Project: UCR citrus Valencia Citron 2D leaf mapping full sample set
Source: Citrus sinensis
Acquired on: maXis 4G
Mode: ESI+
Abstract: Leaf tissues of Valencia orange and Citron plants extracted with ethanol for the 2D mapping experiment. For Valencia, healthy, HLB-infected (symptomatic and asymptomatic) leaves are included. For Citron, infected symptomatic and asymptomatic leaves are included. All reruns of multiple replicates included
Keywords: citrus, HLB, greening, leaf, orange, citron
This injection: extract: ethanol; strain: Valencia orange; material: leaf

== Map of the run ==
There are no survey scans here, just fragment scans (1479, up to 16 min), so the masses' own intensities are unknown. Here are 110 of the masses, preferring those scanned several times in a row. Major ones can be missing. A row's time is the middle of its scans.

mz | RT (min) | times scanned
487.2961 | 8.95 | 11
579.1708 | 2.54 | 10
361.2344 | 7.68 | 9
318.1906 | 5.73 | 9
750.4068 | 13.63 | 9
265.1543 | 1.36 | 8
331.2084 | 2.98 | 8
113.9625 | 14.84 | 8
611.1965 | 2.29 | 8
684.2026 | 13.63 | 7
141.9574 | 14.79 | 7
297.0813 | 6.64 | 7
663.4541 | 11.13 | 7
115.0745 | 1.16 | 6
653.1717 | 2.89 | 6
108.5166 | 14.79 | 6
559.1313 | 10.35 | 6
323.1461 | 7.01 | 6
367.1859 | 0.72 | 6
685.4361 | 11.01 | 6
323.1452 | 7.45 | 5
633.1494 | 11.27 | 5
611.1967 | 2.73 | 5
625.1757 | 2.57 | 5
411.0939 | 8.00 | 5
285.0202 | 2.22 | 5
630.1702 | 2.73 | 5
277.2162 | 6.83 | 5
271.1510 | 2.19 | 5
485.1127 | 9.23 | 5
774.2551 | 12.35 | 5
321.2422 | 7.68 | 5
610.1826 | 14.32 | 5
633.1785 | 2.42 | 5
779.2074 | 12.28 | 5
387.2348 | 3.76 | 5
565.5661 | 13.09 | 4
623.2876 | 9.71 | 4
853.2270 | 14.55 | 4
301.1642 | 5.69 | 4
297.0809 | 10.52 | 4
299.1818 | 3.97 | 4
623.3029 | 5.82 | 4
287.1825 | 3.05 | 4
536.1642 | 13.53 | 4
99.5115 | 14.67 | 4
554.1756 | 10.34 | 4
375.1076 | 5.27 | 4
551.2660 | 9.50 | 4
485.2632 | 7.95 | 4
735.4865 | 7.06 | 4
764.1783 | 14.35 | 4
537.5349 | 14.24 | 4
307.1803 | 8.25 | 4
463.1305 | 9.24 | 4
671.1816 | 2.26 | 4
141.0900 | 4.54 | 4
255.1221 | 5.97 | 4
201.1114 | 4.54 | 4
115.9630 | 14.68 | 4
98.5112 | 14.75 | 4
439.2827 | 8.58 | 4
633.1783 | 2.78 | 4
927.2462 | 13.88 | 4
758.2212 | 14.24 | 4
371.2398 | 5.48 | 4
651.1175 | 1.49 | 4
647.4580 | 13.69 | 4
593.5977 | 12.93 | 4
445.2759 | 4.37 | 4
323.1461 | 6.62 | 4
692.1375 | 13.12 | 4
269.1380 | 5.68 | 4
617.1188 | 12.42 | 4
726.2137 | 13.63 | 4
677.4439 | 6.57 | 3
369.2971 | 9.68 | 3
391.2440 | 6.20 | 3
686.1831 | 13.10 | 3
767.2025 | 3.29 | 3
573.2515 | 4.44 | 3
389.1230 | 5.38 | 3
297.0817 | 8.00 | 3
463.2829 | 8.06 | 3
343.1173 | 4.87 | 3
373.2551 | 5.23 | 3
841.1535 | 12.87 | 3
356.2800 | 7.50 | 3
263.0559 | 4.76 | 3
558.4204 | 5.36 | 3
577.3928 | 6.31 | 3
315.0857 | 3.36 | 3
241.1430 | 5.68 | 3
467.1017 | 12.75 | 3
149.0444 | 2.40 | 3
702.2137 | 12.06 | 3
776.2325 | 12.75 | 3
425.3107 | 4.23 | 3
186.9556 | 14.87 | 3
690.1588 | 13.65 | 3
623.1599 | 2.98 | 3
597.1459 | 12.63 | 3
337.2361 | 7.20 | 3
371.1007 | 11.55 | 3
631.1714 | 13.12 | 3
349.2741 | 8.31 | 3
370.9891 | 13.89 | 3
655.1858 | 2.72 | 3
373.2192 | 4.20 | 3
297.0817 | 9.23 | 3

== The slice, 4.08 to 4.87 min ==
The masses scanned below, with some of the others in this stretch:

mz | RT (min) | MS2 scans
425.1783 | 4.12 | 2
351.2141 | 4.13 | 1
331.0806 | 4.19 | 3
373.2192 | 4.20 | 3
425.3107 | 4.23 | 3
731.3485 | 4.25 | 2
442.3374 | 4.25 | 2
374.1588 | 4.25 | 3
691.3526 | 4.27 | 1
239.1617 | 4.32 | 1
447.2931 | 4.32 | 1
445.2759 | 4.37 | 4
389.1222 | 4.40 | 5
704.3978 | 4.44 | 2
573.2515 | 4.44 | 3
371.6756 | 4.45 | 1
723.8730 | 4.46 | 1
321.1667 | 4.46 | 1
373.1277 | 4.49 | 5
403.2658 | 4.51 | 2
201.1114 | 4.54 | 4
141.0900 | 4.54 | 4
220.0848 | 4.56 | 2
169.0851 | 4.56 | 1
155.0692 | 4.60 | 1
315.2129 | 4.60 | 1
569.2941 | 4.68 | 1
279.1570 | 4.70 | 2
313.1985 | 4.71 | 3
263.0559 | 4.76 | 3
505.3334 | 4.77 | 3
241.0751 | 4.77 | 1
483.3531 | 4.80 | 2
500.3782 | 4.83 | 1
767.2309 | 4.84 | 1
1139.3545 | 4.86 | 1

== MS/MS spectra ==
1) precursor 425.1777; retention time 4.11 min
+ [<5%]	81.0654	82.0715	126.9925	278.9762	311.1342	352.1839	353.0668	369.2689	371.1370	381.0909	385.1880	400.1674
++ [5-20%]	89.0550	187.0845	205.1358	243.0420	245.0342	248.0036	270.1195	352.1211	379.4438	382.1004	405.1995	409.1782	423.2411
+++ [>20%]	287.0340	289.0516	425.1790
Peaks explained: 311.1342 C12H23O9+, 289.0516 C9H14NaO9+. Best ion formula, uncertain: C19H30NaO9+.

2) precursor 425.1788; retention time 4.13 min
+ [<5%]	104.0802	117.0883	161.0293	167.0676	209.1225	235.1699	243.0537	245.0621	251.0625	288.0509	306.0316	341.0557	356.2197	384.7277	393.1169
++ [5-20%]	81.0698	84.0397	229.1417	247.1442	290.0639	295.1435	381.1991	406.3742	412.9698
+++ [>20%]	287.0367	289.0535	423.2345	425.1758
Formula: undetermined. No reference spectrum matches.

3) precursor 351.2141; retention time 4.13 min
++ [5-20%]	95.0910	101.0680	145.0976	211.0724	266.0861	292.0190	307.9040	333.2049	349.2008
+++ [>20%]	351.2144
Precursor loses H2O to 333.2049. Best ion formula, uncertain: C20H31O5+. A better scan would help confirm this.

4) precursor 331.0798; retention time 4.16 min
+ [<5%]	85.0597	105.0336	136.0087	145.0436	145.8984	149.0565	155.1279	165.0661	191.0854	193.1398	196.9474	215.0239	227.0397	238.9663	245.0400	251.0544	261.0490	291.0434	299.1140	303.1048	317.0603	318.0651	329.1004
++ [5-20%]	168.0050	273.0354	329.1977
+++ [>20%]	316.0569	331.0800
Fragments: 251.0544 C12H11O6+, 191.0854 C15H11+, 105.0336 C7H5O+. Best ion formula, uncertain: C17H15O7+. Likely class: Flavonoids.

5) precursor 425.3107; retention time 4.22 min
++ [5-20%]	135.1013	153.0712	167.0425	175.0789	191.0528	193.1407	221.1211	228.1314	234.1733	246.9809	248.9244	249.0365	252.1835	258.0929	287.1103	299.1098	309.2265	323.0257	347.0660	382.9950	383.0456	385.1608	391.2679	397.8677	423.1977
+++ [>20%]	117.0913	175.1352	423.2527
Fragment formulas: 191.0528 C7H11O6+, 117.0913 C6H13O2+. Likely PPG (7), CC(O)COC(C)COC(C)COC(C)COC(C)COC(C)COC(C)CO (C21H44O8, [M+H]+). Much of the strong signal is not assigned to this ion.

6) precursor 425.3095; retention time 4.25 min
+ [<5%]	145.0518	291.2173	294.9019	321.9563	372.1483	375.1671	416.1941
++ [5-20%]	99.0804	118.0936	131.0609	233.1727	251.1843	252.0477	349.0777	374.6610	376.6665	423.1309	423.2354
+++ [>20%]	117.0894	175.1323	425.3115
Fragments: 233.1727 C12H25O4+, 175.1323 C9H19O3+, 117.0894 C6H13O2+. Likely PPG (7), CC(O)COC(C)COC(C)COC(C)COC(C)COC(C)COC(C)CO (C21H44O8, [M+H]+). Likely class: Organooxygen compounds.
Chance of each structure for C21H44O8 [M+H]+: 0.82 PPG (7), CC(O)COC(C)COC(C)COC(C)COC(C)COC(C)COC(C)CO | 0.06 CC(O)COCC(C)OCC(C)OCC(C)OCC(C)OCC(C)OCC(C)O | 0.12 something else

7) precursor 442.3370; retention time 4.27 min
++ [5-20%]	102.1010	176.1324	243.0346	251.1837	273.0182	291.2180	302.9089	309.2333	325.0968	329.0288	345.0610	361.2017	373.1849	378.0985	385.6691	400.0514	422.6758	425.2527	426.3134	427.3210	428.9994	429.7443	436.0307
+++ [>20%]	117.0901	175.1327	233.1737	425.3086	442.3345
Appears at about the same time as scan 5, and together they fit one molecule, C21H44O8, as [M+H]+ there and [M+NH4]+ here. Precursor loses NH3 to 425.3086. Tentatively PPG (7), CC(O)COC(C)COC(C)COC(C)COC(C)COC(C)COC(C)CO or a related isomer (C21H44O8, [M+NH4]+). A better scan would help confirm this.
Chance of each structure for C21H44O8 [M+NH4]+: 0.31 PPG (7), CC(O)COC(C)COC(C)COC(C)COC(C)COC(C)COC(C)CO | 0.69 something else

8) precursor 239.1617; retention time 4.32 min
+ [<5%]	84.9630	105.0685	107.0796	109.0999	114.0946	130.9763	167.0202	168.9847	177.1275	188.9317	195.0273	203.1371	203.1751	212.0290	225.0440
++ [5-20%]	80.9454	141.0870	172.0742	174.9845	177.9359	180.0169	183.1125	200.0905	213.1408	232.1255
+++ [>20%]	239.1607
Composition C12H24NaO3+; not identified further. This ion alone may not settle the call.

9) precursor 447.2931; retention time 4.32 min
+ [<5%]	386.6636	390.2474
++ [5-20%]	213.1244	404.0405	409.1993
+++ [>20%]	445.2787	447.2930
Best ion formula, uncertain: C21H44NaO8+. This ion alone may not settle the call.

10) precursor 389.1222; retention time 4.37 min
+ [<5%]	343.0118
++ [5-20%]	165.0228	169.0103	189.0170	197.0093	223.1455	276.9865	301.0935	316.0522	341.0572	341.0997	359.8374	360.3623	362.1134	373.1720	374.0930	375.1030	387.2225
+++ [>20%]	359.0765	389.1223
Assigned ions: 359.0765 C18H15O8+, 341.0997 C19H17O6+, 301.0935 C13H17O8+. Ion C20H21O8+, likely [M+H]+ of C20H20O8; structure open. Likely class: Flavonoids.

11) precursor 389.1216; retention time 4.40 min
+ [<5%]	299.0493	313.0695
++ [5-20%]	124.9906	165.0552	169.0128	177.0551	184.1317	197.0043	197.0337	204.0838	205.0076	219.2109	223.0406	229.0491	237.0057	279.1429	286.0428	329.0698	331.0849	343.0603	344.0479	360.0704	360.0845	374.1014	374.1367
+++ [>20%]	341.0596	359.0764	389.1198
Assigned ions: 359.0764 C18H15O8+, 313.0695 C17H13O6+, 229.0491 C13H9O4+, 177.0551 C10H9O3+, 169.0128 C7H5O5+, 165.0552 C9H9O3+. Ion C20H21O8+, likely [M+H]+ of C20H20O8; structure open. Likely class: Flavonoids.
Chance of each structure for C20H20O8 [M+H]+: 0.20 UNII-8YB4C23QVN, COc1ccc(-c2cc(=O)c3c(OC)c(OC)c(O)c(OC)c3o2)cc1OC | 0.07 5-Demethylnobiletin, COc1ccc(-c2cc(=O)c3c(O)c(OC)c(OC)c(OC)c3o2)cc1OC | 0.73 something else

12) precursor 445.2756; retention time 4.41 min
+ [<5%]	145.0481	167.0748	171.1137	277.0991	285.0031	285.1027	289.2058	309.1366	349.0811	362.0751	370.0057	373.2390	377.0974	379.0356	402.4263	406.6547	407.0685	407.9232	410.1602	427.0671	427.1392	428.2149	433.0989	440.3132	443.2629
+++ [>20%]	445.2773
Best ion formula, uncertain: C21H42NaO8+. This ion alone may not settle the call.

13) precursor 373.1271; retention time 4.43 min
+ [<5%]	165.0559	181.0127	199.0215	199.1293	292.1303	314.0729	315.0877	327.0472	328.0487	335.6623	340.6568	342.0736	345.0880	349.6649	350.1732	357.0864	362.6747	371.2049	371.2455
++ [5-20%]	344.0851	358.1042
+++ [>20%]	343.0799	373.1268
Assigned product ions: 343.0799 C18H15O7+, 315.0877 C17H15O6+, 199.0215 C8H7O6+, 181.0127 C8H5O5+. Ion C20H21O7+, likely [M+H]+ of C20H20O7; structure open. Likely class: Flavonoids.

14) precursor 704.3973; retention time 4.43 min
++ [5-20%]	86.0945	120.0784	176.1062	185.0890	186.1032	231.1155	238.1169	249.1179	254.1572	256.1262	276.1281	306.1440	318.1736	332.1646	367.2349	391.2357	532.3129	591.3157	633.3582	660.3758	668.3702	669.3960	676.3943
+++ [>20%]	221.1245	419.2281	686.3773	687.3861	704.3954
Ion C34H54N7O9+, likely [M+H]+ of C34H53N7O9; structure open. Likely class: Carboxylic acids and derivatives. A better scan would help confirm this.

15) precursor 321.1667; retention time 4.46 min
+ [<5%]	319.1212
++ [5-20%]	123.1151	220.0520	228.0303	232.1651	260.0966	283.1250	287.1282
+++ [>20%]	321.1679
Best ion formula, uncertain: C16H26NaO5+. This ion alone may not settle the call.

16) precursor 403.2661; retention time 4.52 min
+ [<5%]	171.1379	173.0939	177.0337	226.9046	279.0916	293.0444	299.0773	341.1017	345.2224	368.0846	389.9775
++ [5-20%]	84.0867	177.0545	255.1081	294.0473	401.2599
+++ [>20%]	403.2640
Best ion formula, uncertain: C19H40NaO7+. This ion alone may not settle the call.

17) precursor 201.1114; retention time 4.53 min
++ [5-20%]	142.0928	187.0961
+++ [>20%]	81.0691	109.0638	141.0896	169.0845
Peaks explained: 169.0845 C9H13O3+, 141.0896 C8H13O2+, 109.0638 C7H9O+, 81.0691 C6H9+. Ion C10H17O4+, likely [M+H]+ of C10H16O4; structure open.
Chance of each structure for C10H16O4 [M+H]+: 0.21 dimethyl cyclohexanedicarboxylate, COC(=O)C1CCC(C(=O)OC)CC1 | 0.08 dimethyl cyclohexane-1,1-dicarboxylate, COC(=O)C1(C(=O)OC)CCCCC1 | 0.04 dimethyl (1R,2R)-cyclohexane-1,2-dicarboxylate, COC(=O)C1CCCCC1C(=O)OC | 0.04 dimethyl 3-methylcyclopentane-1,1-dicarboxylate, COC(=O)C1(C(=O)OC)CCC(C)C1 | 0.63 something else

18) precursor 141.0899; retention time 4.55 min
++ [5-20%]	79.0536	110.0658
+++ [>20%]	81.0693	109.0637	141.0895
Composition C8H13O2+; not identified further.

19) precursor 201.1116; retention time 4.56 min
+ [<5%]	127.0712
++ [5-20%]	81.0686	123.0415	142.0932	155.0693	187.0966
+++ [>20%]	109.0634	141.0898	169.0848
Fragment formulas: 169.0848 C9H13O3+, 141.0898 C8H13O2+, 109.0634 C7H9O+, 81.0686 C6H9+. Ion C10H17O4+, likely [M+H]+ of C10H16O4; structure open.
Chance of each structure for C10H16O4 [M+H]+: 0.21 dimethyl cyclohexanedicarboxylate, COC(=O)C1CCC(C(=O)OC)CC1 | 0.08 dimethyl cyclohexane-1,1-dicarboxylate, COC(=O)C1(C(=O)OC)CCCCC1 | 0.04 dimethyl (1R,2R)-cyclohexane-1,2-dicarboxylate, COC(=O)C1CCCCC1C(=O)OC | 0.04 dimethyl 3-methylcyclopentane-1,1-dicarboxylate, COC(=O)C1(C(=O)OC)CCC(C)C1 | 0.63 something else

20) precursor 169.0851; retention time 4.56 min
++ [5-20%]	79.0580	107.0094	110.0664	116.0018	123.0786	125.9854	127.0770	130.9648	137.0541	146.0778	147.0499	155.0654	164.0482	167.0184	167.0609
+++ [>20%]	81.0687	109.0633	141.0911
Precursor loses CO to 141.0911, C2H4O2 to 109.0633. Composition C9H13O3+; not identified further. A better scan would help confirm this.

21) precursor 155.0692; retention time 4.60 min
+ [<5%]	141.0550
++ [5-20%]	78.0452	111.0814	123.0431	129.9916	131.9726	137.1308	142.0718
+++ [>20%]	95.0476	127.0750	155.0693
Precursor loses CO to 127.0750, CH4O to 123.0431, C2H4O2 to 95.0476. Fragment formulas: 127.0750 C7H11O2+, 123.0431 C7H7O2+, 95.0476 C6H7O+. Best ion formula, uncertain: C8H11O3+.
Chance of each structure for C8H10O3 [M+H]+: 0.12 methyl 5-oxocyclohexene-1-carboxylate, COC(=O)C1=CCCC(=O)C1 | 0.88 something else

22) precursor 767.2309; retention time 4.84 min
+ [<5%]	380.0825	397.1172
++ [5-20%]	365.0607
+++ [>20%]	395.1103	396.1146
Composition C40H40NaO14+; not identified further. Likely class: Flavonoids.

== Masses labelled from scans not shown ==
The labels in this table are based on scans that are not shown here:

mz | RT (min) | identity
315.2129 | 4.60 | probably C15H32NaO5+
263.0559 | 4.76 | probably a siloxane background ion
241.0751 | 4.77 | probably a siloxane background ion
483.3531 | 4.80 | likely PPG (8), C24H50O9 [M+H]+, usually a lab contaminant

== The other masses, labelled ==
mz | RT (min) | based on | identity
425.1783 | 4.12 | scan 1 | tentatively C19H30NaO9+
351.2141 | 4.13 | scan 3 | tentatively C20H31O5+
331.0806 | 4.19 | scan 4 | tentatively C17H15O7+
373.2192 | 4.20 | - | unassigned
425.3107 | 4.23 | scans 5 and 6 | likely PPG (7), C21H44O8 [M+H]+ (the spectrum may be mixed), usually a lab contaminant
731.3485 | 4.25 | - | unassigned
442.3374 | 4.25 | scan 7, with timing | probably [M+NH4]+ of the molecule that gives 425.3107 (likely PPG (7)), usually a lab contaminant
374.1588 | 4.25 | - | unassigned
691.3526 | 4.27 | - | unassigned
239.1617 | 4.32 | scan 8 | probably C12H24NaO3+
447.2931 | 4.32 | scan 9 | tentatively C21H44NaO8+
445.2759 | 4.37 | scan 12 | tentatively C21H42NaO8+
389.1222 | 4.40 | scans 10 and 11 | probably C20H20O8 [M+H]+
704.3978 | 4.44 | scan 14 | probably C34H53N7O9 [M+H]+
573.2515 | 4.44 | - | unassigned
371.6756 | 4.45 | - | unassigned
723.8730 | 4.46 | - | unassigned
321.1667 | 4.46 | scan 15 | tentatively C16H26NaO5+
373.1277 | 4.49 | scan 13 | probably C20H20O7 [M+H]+
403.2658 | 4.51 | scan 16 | tentatively C19H40NaO7+
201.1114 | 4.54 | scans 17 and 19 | probably C10H16O4 [M+H]+
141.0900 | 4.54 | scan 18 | C8H13O2+
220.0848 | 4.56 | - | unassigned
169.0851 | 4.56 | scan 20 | probably C9H13O3+
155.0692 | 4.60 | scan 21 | tentatively C8H11O3+
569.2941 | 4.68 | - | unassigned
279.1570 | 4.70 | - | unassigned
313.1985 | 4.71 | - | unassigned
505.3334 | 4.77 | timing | probably [M+Na]+ of the molecule that gives 483.3531 (likely PPG (8)), usually a lab contaminant
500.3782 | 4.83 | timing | probably [M+NH4]+ of the molecule that gives 483.3531 (likely PPG (8)), usually a lab contaminant
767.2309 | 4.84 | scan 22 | C40H40NaO14+
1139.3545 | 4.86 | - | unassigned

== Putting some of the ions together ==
- At 4.23 min, 2 masses probably come from one molecule, likely PPG (7) (C21H44O8), usually a lab contaminant: 425.3107 [M+H]+ and 442.3374 [M+NH4]+.
- At 4.80 min, 3 masses probably come from one molecule, likely PPG (8) (C24H50O9), usually a lab contaminant: 483.3531 [M+H]+, 505.3334 [M+Na]+ and 500.3782 [M+NH4]+.